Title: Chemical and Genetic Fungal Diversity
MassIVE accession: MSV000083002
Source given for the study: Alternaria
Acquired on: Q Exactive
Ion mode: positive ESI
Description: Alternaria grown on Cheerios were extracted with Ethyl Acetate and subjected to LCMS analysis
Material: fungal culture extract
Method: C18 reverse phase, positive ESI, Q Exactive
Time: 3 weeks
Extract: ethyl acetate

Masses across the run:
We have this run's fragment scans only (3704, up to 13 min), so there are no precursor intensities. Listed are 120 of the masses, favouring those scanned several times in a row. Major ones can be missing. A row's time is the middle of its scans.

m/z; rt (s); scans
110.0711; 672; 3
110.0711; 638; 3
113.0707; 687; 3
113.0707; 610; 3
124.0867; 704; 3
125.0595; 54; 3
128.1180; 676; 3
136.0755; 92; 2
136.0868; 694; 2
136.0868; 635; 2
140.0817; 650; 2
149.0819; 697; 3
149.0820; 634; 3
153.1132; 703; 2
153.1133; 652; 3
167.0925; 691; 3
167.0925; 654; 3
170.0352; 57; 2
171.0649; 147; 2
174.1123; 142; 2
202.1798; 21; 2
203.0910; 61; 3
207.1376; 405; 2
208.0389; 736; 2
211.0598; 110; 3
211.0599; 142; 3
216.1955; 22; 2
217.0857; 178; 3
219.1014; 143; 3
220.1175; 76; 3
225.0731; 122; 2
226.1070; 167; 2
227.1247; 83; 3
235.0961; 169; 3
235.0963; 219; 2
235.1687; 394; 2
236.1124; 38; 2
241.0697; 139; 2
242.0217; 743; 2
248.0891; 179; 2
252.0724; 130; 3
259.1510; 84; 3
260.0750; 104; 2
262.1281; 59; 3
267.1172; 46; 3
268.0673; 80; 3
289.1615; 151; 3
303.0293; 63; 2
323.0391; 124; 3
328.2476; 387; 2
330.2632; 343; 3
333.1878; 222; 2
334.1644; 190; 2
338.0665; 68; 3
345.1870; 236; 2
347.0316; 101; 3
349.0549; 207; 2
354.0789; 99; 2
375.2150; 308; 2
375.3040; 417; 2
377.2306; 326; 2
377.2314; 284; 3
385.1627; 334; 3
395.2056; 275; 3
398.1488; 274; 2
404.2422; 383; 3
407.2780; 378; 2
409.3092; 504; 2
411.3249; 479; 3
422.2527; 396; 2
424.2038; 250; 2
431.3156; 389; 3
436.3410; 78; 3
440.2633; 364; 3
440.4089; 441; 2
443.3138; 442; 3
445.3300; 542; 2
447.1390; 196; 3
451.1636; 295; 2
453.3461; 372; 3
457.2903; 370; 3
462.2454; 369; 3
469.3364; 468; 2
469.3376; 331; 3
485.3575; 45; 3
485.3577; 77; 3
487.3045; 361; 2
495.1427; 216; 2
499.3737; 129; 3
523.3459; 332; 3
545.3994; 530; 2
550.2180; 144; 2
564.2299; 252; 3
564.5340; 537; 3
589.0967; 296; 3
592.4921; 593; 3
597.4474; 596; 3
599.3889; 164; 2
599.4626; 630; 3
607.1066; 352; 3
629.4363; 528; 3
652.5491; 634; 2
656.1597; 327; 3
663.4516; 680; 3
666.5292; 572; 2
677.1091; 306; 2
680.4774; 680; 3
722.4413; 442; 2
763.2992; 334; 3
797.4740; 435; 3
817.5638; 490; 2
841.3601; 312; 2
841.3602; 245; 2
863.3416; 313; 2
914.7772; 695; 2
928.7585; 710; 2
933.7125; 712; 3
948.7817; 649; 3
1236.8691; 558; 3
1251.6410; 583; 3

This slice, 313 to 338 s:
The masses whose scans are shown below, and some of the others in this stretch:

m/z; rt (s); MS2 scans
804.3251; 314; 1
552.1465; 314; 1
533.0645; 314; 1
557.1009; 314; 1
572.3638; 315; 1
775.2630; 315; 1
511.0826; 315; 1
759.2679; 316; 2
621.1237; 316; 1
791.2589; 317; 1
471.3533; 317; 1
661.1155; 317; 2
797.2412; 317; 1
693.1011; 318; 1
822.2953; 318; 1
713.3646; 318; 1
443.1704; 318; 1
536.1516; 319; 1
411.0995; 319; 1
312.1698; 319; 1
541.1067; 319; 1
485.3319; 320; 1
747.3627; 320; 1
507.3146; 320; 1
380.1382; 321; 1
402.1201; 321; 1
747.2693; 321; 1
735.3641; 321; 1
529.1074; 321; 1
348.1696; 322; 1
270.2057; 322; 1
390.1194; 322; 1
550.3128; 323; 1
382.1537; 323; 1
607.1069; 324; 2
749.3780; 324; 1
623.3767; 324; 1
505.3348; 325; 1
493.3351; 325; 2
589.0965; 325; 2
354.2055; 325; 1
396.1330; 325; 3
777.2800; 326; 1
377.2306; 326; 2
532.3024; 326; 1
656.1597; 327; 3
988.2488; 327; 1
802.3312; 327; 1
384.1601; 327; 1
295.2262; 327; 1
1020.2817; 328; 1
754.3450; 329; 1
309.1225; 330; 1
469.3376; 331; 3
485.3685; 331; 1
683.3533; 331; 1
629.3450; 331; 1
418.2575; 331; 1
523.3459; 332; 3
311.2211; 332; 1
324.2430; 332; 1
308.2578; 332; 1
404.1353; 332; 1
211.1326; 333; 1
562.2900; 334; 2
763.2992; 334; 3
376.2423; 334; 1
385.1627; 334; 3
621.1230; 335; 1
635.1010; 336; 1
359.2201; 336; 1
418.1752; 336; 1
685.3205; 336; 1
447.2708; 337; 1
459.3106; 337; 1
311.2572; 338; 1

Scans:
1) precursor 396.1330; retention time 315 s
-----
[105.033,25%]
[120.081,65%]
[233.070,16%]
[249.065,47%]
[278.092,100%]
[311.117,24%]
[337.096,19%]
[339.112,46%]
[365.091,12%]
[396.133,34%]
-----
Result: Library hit: 6'-methyl-3-phenylspiro[oxirane-2,7'-quinazolino[3,2-a][1,4]benzodiazepine]-5',13'-dione; C24H17N3O3; [M+H]+; C12(OC1c1ccccc1)c1nc3ccccc3c(=O)n1-c1ccccc1C(=O)N2C.
Peaks: 105.033 = C7H5O+ benzoyl; 120.081 = C8H10N+; 233.070 = C15H9N2O+ (loss of C9H9NO2); 249.065 = C15H9N2O2+ (loss of C9H9NO); 278.092 = C16H12N3O2+ (loss of C8H6O); 311.117 = C21H15N2O+ (loss of C3H3NO2); 337.096 = C22H13N2O2+ (loss of C2H5NO); 339.112 = C22H15N2O2+ (loss of C2H3NO); 365.091 = C23H13N2O3+ (loss of CH5N); 396.133 = precursor

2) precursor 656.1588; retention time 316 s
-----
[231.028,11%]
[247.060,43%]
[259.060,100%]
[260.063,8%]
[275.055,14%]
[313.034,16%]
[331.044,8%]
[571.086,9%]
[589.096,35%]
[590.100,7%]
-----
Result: C31H30NO15+; most likely C31H26O15 as [M+NH4]+. No structure assigned. This ion alone may not settle the call. (p = 0.70).
Peaks: 231.028 = C12H7O5+; 247.060 = C13H11O5+; 259.060 = C14H11O5+; 275.055 = C14H11O6+; 313.034 = C16H9O7+; 331.044 = C16H11O8+; 571.086 = C30H19O12+; 589.096 = C30H21O13+

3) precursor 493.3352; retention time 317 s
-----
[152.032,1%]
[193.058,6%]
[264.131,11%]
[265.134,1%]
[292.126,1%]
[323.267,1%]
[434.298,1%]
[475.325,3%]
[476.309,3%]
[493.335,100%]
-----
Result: Formula C24H46N4O5 ([M+Na]+), rings plus double bonds: 4. No structure assigned.
Peaks: 152.032 = C5H7NNaO3+; 193.058 = C7H10N2NaO3+; 264.131 = C11H19N3NaO3+; 292.126 = C12H19N3NaO4+; 323.267 = C17H36N2NaO2+ (loss of C7H10N2O3); 434.298 = C22H41N3NaO4+ (loss of C2H5NO); 475.325 = C24H44N4NaO4+ (loss of H2O); 476.309 = C24H43N3NaO5+ (loss of NH3); 493.335 = precursor

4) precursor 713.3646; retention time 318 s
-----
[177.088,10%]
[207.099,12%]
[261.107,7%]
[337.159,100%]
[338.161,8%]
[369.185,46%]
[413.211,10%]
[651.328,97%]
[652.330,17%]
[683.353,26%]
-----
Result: Neutral losses: CH2O to 683.353.

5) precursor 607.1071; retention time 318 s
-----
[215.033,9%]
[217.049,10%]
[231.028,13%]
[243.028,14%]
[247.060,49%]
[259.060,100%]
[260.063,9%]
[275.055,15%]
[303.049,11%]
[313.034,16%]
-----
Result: [M+H]+ of C30H22O14; probably Xanthoepocin 130120, COC12OC1(C13OC1(OC)C(=O)c1cc4cc(C)oc(=O)c4c(O)c1C3O)C(O)c1c(cc3cc(C)oc(=O)c3c1O)C2=O or a near isomer. (p = 0.70).
Peaks: 215.033 = C12H7O4+; 217.049 = C12H9O4+; 231.028 = C12H7O5+; 243.028 = C13H7O5+; 247.060 = C13H11O5+; 259.060 = C14H11O5+; 275.055 = C14H11O6+; 303.049 = C15H11O7+; 313.034 = C16H9O7+

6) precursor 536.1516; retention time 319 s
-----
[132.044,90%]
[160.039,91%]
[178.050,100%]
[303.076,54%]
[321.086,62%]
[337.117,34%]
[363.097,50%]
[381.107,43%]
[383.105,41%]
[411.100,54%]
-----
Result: C24H30N3O7S2+; most likely C24H26N2O7S2 as [M+NH4]+. No structure assigned. (p = 1.00).
Ranked candidates for C24H26N2O7S2 [M+NH4]+: CSC12CC3=CC=CC(OC(C)=O)C3N1C(=O)C1(SC)CC3=COC=CC(OC(C)=O)C3N1C2=O (48%); something else (52%)
Peaks: 132.044 = C8H6NO+; 160.039 = C9H6NO2+; 178.050 = C9H8NO3+; 303.076 = C12H17NO6S+•; 321.086 = C18H13N2O4+; 337.117 = C19H17N2O4+ (loss of C5H13NO3S2); 363.097 = C21H19N2S2+; 383.105 = C20H19N2O4S+ (loss of C4H11NO3S); 411.100 = C21H19N2O5S+

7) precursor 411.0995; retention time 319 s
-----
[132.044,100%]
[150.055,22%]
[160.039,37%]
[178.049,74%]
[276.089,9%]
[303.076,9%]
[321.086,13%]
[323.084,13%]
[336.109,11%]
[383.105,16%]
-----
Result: Best ion formula, uncertain: C21H19N2O5S+. (p = 0.78).
Peaks: 132.044 = C8H6NO+; 150.055 = C8H8NO2+; 160.039 = C9H6NO2+; 178.049 = C9H8NO3+; 303.076 = C18H11N2O3+ (loss of C3H8O2S); 321.086 = C18H13N2O4+ (loss of C3H6OS); 323.084 = C18H15N2O2S+ (loss of C3H4O3); 336.109 = C19H16N2O4+•; 383.105 = C20H19N2O4S+ (loss of CO)

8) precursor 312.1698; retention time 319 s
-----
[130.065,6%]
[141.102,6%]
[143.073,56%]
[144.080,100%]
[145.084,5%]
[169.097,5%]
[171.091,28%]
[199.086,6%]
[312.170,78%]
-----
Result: The ion is C18H22N3O2+. (p = 1.00).
Peaks: 130.065 = C9H8N+ (loss of C9H14N2O2); 141.102 = C7H13N2O+ (loss of C11H9NO); 143.073 = C10H9N+•; 144.080 = C10H10N+ (loss of C8H12N2O2); 169.097 = C8H13N2O2+ (loss of C10H9N); 171.091 = C11H11N2+ (loss of C7H11NO2); 199.086 = C12H11N2O+ (loss of C6H11NO); 312.170 = precursor

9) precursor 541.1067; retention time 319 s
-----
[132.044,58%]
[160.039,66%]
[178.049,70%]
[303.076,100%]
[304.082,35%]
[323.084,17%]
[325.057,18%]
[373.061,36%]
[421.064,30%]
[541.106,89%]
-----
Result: Comes out with scan 6, and together they fit one molecule, C24H26N2O7S2, as [M+NH4]+ there and [M+Na]+ here. So this ion is probably C24H26N2NaO7S2+.
Peaks: 132.044 = C8H6NO+; 160.039 = C9H6NO2+; 178.049 = C9H8NO3+; 303.076 = C18H11N2O3+; 373.061 = C19H14N2NaO3S+ (loss of C5H12O4S); 421.064 = C20H18N2NaO3S2+ (loss of C4H8O4); 541.106 = precursor

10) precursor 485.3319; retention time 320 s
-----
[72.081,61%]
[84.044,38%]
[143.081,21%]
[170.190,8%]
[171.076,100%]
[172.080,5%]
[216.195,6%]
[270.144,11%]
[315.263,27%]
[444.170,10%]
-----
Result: Tentative formulas, best first: C24H45N4O6+, score 0.28. Low-mass fragments fit 171.076 C7H11N2O3+, 170.190 C11H24N+, 143.081 C6H11N2O2+, 84.044 C4H6NO+, 72.081 C4H10N+. Commonly read as 84.044 (glutamate or glutamine fragment), though other structures fit.

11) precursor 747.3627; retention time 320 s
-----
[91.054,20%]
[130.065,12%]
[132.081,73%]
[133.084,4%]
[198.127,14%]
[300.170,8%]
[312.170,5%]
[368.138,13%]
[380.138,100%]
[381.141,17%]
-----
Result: Low-mass fragments fit 132.081 C9H10N+, 130.065 C9H8N+, 91.054 C7H7+. Commonly read as 91.054 (benzyl or tropylium), though other structures fit.

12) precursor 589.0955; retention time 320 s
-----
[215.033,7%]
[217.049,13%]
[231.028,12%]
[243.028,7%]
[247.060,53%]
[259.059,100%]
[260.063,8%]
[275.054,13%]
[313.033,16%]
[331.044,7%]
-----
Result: Elutes with scan 5, and together they fit one molecule, C30H22O14, as [M+H]+ there and [M+H-H2O]+ here. So this ion is probably C30H21O13+.
Peaks: 215.033 = C12H7O4+; 217.049 = C12H9O4+; 231.028 = C12H7O5+; 243.028 = C13H7O5+; 247.060 = C13H11O5+; 259.059 = C14H11O5+; 275.054 = C14H11O6+; 313.033 = C16H9O7+; 331.044 = C16H11O8+

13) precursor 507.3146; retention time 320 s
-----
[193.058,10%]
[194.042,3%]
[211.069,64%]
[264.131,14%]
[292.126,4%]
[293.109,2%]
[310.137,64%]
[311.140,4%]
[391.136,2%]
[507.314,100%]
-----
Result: Tentative formulas, best first: C24H44N4NaO6+, score 0.16.

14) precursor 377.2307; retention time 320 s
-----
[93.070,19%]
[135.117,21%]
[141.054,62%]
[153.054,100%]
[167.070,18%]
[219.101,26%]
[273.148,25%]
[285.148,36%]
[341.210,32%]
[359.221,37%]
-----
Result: The ion is C22H33O5+. (p = 1.00).
Peaks: 93.070 = C7H9+; 135.117 = C10H15+; 141.054 = C7H9O3+; 153.054 = C8H9O3+; 167.070 = C9H11O3+; 219.101 = C13H15O3+ (loss of C9H18O2); 273.148 = C17H21O3+ (loss of C5H12O2); 341.210 = C22H29O3+ (loss of 2 H2O); 359.221 = C22H31O4+ (loss of H2O)

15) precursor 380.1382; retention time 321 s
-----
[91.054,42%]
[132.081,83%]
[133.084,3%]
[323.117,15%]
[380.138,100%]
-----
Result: [M+H]+ of C24H17N3O2, probably Benzomalvin B, CN1C(=O)c2ccccc2-n2c(nc3ccccc3c2=O)C1=Cc1ccccc1. (p = 0.73). Class: Pyrimidodiazepines.
Ranked candidates for C24H17N3O2 [M+H]+: Benzomalvin B, CN1C(=O)c2ccccc2-n2c(nc3ccccc3c2=O)C1=Cc1ccccc1 (73%); something else (27%)
Peaks: 91.054 = C7H7+ benzyl/tropylium; 132.081 = C9H10N+; 323.117 = C22H15N2O+ (loss of C2H3NO); 380.138 = precursor

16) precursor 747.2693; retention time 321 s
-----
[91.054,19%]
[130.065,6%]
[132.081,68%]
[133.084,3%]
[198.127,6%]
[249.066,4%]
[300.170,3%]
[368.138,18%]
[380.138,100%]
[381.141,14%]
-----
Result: Low-mass fragments fit 132.081 C9H10N+, 130.065 C9H8N+, 91.054 C7H7+. Commonly read as 91.054 (benzyl or tropylium), though other structures fit.

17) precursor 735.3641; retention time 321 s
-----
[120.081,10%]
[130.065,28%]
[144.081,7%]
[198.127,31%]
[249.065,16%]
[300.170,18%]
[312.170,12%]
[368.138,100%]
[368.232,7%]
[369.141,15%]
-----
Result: Low-mass fragments fit 144.081 C10H10N+, 130.065 C9H8N+, 120.081 C8H10N+. Commonly read as 130.065 (indole methylene), though other structures fit.

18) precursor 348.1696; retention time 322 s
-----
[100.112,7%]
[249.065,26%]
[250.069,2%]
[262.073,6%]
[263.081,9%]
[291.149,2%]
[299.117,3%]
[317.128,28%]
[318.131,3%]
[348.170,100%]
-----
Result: C21H22N3O2+; most likely C21H21N3O2 as [M+H]+. No structure assigned. (p = 0.96).
Ranked candidates for C21H21N3O2 [M+H]+: CC(C)CC1c2nc3ccccc3c(=O)n2-c2ccccc2C(=O)N1C (in silico) (11%); something else (89%)
Peaks: 100.112 = C6H14N+; 249.065 = C15H9N2O2+ (loss of C6H13N); 262.073 = C16H10N2O2+•; 263.081 = C16H11N2O2+ (loss of C5H11N); 291.149 = C19H19N2O+ (loss of C2H3NO); 299.117 = C20H15N2O+; 317.128 = C20H17N2O2+ (loss of CH5N); 348.170 = precursor

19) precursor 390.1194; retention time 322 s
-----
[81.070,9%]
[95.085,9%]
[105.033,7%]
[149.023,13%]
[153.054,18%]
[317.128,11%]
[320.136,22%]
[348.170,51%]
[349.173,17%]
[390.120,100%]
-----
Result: Low-mass fragments fit 153.054 C8H9O3+, 95.085 C7H11+, 81.070 C6H9+.

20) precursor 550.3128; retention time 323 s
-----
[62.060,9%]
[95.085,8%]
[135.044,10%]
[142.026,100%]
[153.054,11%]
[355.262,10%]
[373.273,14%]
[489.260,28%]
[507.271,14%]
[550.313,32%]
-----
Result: C26H49NO9P+; most likely C26H48NO9P as [M+H]+. No structure assigned. (p = 0.89).
Peaks: 62.060 = C2H8NO+; 95.085 = C7H11+; 135.044 = C8H7O2+; 142.026 = C2H9NO4P+; 153.054 = C8H9O3+; 355.262 = C24H35O2+; 373.273 = C24H37O3+; 489.260 = C24H42O8P+ (loss of C2H7NO); 507.271 = C24H44O9P+ (loss of C2H5N); 550.313 = precursor

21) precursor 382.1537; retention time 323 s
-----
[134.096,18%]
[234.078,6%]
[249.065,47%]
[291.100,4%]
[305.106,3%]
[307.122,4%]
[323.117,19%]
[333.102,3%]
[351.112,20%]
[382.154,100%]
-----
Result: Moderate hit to Benzomalvin-A, CN1C(=O)c2ccccc2-n2c(nc3ccccc3c2=O)C1Cc1ccccc1; C24H19N3O2 as [M+H]+. The formula is firmer than the structure.
Peaks: 134.096 = C9H12N+; 234.078 = C15H10N2O+•; 249.065 = C15H9N2O2+ (loss of C9H11N); 305.106 = C22H13N2+ (loss of C2H7NO2); 307.122 = C22H15N2+ (loss of C2H5NO2); 323.117 = C22H15N2O+ (loss of C2H5NO); 333.102 = C23H13N2O+; 351.112 = C23H15N2O2+ (loss of CH5N); 382.154 = precursor

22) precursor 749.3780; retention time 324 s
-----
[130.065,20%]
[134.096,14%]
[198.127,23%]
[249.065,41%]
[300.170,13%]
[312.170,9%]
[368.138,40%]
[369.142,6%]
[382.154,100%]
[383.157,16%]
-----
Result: Low-mass fragments fit 134.096 C9H12N+, 130.065 C9H8N+. Commonly read as 130.065 (indole methylene), though other structures fit.

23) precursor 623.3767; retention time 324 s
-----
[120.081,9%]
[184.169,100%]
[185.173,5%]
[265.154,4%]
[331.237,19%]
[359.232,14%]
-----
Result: Tentative formulas, best first: C33H52N4NaO6+, score 0.10. Low-mass fragments fit 120.081 C8H10N+.

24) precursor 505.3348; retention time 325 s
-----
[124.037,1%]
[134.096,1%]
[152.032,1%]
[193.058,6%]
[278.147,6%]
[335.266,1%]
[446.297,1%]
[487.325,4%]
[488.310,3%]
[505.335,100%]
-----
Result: Best ion formula, uncertain: C25H46N4NaO5+. (p = 0.88).
Peaks: 124.037 = C4H7NNaO2+; 134.096 = C9H12N+; 152.032 = C5H7NNaO3+; 193.058 = C7H10N2NaO3+; 278.147 = C12H21N3NaO3+; 335.266 = C18H36N2NaO2+ (loss of C7H10N2O3); 446.297 = C23H41N3NaO4+ (loss of C2H5NO); 487.325 = C25H44N4NaO4+ (loss of H2O); 488.310 = C25H43N3NaO5+ (loss of NH3); 505.335 = precursor

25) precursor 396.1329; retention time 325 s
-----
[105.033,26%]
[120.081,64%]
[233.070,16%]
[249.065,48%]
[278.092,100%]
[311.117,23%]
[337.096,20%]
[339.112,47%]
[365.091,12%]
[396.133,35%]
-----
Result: [M+H]+ of 6'-methyl-3-phenylspiro[oxirane-2,7'-quinazolino[3,2-a][1,4]benzodiazepine]-5',13'-dione (C24H17N3O3); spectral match. CN1C(=O)c2ccccc2-n2c(nc3ccccc3c2=O)C12OC2c1ccccc1.
Peaks: 105.033 = C7H5O+ benzoyl; 120.081 = C8H10N+; 233.070 = C15H9N2O+ (loss of C9H9NO2); 249.065 = C15H9N2O2+ (loss of C9H9NO); 278.092 = C16H12N3O2+ (loss of C8H6O); 311.117 = C21H15N2O+ (loss of C3H3NO2); 337.096 = C22H13N2O2+ (loss of C2H5NO); 339.112 = C22H15N2O2+ (loss of C2H3NO); 365.091 = C23H13N2O3+ (loss of CH5N); 396.133 = precursor

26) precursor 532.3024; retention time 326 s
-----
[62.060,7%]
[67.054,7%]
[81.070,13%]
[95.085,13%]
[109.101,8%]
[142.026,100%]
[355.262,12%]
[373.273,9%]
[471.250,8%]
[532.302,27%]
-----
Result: C26H47NO8P+; most likely C26H46NO8P as [M+H]+. No structure assigned. (p = 0.82).
Ranked candidates: CC1CCCC=CCCCCCCCCC(O)CC2OC2C(OP(=O)(O)OCCN)CC=CC(=O)O1 as [M+H]+ (in silico) (10%); JBIR-19, CC1CCCC=CCCCCCCCCC(O)C(O)C2OC2C(OP(=O)(O)OCCN)CCCC(=O)O1 as [M+H-H2O]+ (4%); CC1CCCC=CCCCCCCCCCC(O)C2OC2C(OP(=O)(O)OCCN)CC=CC(=O)O1 as [M+H]+ (in silico) (3%); something else (83%)
Peaks: 62.060 = C2H8NO+; 67.054 = C5H7+; 81.070 = C6H9+; 95.085 = C7H11+; 109.101 = C8H13+; 142.026 = C2H9NO4P+; 355.262 = C24H35O2+; 373.273 = C24H37O3+; 471.250 = C24H40O7P+ (loss of C2H7NO); 532.302 = precursor

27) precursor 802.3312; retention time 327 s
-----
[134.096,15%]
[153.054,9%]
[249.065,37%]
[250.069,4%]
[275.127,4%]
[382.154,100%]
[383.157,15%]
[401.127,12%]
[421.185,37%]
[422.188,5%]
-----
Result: Low-mass fragments fit 153.054 C8H9O3+, 134.096 C9H12N+.

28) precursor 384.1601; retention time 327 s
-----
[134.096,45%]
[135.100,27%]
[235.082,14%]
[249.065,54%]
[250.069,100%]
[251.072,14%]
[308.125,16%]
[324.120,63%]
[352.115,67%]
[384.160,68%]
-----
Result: Low-mass fragments fit 134.096 C9H12N+.

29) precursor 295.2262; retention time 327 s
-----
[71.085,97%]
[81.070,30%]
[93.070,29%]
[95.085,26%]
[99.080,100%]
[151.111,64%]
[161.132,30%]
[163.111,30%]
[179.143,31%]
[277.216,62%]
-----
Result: The ion is C18H31O3+. (p = 1.00).
Peaks: 71.085 = C5H11+; 81.070 = C6H9+; 93.070 = C7H9+; 95.085 = C7H11+; 99.080 = C6H11O+ (loss of C12H20O2); 151.111 = C10H15O+ (loss of C8H16O2); 161.132 = C12H17+ (loss of C6H14O3); 163.111 = C11H15O+ (loss of C7H16O2); 179.143 = C12H19O+ (loss of C6H12O2); 277.216 = C18H29O2+ (loss of H2O)

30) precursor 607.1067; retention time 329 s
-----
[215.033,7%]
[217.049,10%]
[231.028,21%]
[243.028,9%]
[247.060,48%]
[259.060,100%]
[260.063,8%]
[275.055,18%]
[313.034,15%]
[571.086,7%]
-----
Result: The ion is C30H23O14+. (p = 1.00).
Peaks: 215.033 = C12H7O4+; 217.049 = C12H9O4+; 231.028 = C12H7O5+; 243.028 = C13H7O5+; 247.060 = C13H11O5+; 259.060 = C14H11O5+; 275.055 = C14H11O6+; 313.034 = C16H9O7+; 571.086 = C30H19O12+ (loss of 2 H2O)

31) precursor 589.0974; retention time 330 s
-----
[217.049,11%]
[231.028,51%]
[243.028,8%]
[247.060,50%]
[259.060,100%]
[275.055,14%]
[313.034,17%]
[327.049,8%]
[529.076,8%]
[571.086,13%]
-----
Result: Comes out with scan 5, and the two masses fit one molecule, C30H22O14, as [M+H]+ there and [M+H-H2O]+ here. The ion is then C30H21O13+.
Peaks: 217.049 = C12H9O4+; 231.028 = C12H7O5+; 243.028 = C13H7O5+; 247.060 = C13H11O5+; 259.060 = C14H11O5+; 275.055 = C14H11O6+; 313.034 = C16H9O7+; 327.049 = C17H11O7+; 529.076 = C28H17O11+ (loss of C2H4O2); 571.086 = C30H19O12+ (loss of H2O)

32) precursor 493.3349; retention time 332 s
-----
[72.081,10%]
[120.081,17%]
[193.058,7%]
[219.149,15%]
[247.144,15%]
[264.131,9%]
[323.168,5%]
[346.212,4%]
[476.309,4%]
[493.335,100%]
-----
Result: Best ion formula, uncertain: C28H46NO6+. What was isolated is the M+1 isotope of that ion.

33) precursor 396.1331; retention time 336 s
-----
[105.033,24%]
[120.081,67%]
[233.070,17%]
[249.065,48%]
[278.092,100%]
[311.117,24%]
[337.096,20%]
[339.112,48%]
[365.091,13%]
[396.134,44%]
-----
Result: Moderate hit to 6'-methyl-3-phenylspiro[oxirane-2,7'-quinazolino[3,2-a][1,4]benzodiazepine]-5',13'-dione, CN1C(=O)c2ccccc2-n2c(nc3ccccc3c2=O)C12OC2c1ccccc1; C24H17N3O3 as [M+H]+. The formula is firmer than the structure.
Peaks: 105.033 = C7H5O+; 120.081 = C8H10N+; 233.070 = C15H9N2O+ (loss of C9H9NO2); 249.065 = C15H9N2O2+ (loss of C9H9NO); 278.092 = C16H12N3O2+ (loss of C8H6O); 311.117 = C21H15N2O+ (loss of C3H3NO2); 337.096 = C22H13N2O2+ (loss of C2H5NO); 339.112 = C22H15N2O2+ (loss of C2H3NO); 365.091 = C23H13N2O3+ (loss of CH5N); 396.134 = precursor

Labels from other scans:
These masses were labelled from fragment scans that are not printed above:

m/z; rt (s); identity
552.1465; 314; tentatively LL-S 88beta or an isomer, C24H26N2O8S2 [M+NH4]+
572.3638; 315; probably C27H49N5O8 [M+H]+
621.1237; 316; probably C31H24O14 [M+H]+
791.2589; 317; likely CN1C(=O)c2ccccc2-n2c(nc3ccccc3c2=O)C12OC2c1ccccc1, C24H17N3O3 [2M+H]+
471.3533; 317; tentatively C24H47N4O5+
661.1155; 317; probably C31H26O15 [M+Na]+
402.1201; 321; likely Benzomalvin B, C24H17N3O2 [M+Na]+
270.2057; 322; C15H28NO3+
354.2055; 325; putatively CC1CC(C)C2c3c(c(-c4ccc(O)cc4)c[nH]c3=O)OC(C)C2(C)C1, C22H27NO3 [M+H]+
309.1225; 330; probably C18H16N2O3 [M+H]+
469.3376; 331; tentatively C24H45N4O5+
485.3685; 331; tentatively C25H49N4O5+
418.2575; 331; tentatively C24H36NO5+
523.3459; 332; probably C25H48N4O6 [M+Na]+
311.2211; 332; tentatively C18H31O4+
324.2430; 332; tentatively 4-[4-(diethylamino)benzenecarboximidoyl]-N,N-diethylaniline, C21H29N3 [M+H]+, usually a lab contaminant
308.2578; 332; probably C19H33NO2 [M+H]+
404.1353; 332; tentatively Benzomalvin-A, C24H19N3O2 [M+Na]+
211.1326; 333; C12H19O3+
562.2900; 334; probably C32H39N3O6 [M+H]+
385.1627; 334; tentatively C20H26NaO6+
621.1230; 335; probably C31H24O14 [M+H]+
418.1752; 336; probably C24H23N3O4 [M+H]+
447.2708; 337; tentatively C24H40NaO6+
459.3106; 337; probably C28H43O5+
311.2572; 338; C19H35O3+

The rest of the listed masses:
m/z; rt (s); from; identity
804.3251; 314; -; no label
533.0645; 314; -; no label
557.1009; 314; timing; probably [M+Na]+ of the molecule that gives 552.1465 (tentatively LL-S 88beta or an isomer)
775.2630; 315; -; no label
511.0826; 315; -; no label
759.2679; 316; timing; probably [2M+H]+ of the molecule that gives 402.1201 (likely Benzomalvin B)
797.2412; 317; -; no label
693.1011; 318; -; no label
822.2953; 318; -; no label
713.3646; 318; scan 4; no label
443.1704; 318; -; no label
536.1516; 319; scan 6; probably C24H26N2O7S2 [M+NH4]+
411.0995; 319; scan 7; tentatively C21H19N2O5S+
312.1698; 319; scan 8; C18H22N3O2+
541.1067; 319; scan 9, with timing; probably [M+Na]+ of the molecule that gives 536.1516 (C24H26N2O7S2)
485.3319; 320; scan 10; no label
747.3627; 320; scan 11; no label
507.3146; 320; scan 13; no label
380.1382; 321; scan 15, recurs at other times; likely Benzomalvin B, C24H17N3O2 [M+H]+ (perhaps background, or a peak's tail)
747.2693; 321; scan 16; no label
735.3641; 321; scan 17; no label
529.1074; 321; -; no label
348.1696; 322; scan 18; probably C21H21N3O2 [M+H]+
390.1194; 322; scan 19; no label
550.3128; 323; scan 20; probably C26H48NO9P [M+H]+
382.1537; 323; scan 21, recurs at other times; tentatively Benzomalvin-A or an isomer, C24H19N3O2 [M+H]+ (perhaps background, or a peak's tail)
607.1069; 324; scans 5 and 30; likely Xanthoepocin 130120 or an isomer, C30H22O14 [M+H]+
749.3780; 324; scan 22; no label
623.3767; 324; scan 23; no label
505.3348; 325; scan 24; tentatively C25H46N4NaO5+
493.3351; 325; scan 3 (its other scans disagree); probably C24H46N4O5 [M+Na]+
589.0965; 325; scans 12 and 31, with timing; probably [M+H-H2O]+ of the molecule that gives 607.1069 (likely Xanthoepocin 130120 or an isomer)
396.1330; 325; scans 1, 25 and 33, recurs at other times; putatively 6'-methyl-3-phenylspiro[oxirane-2,7'-quinazolino[3,2-a][1,4]benzodiazepine]-5',13'-dione, C24H17N3O3 [M+H]+ (perhaps background, or a peak's tail)
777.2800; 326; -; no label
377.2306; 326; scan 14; C22H33O5+
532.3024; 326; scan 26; probably C26H46NO8P [M+H]+
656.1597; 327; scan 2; probably C31H26O15 [M+NH4]+
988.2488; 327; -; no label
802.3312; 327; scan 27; no label
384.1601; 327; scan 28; no label
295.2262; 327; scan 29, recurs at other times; C18H31O3+ (perhaps background, or a peak's tail)
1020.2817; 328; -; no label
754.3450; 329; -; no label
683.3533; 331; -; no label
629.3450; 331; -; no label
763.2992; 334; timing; probably [2M+H]+ of the molecule that gives 404.1353 (tentatively Benzomalvin-A)
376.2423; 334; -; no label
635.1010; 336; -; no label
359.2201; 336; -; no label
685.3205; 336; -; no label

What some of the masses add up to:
- At 314 s, 2 masses probably come from one molecule, tentatively LL-S 88beta or an isomer (C24H26N2O8S2): 552.1465 [M+NH4]+ and 557.1009 [M+Na]+.
- At 319 s, 2 masses probably come from one molecule, C24H26N2O7S2: 536.1516 [M+NH4]+ and 541.1067 [M+Na]+.
- At 321 s, 2 masses probably come from one molecule, likely Benzomalvin B (C24H17N3O2): 402.1201 [M+Na]+ and 759.2679 [2M+H]+.
- At 324 s, 2 masses probably come from one molecule, likely Xanthoepocin 130120 or an isomer (C30H22O14): 607.1069 [M+H]+ and 589.0965 [M+H-H2O]+.
- At 332 s, 2 masses probably come from one molecule, tentatively Benzomalvin-A (C24H19N3O2): 404.1353 [M+Na]+ and 763.2992 [2M+H]+.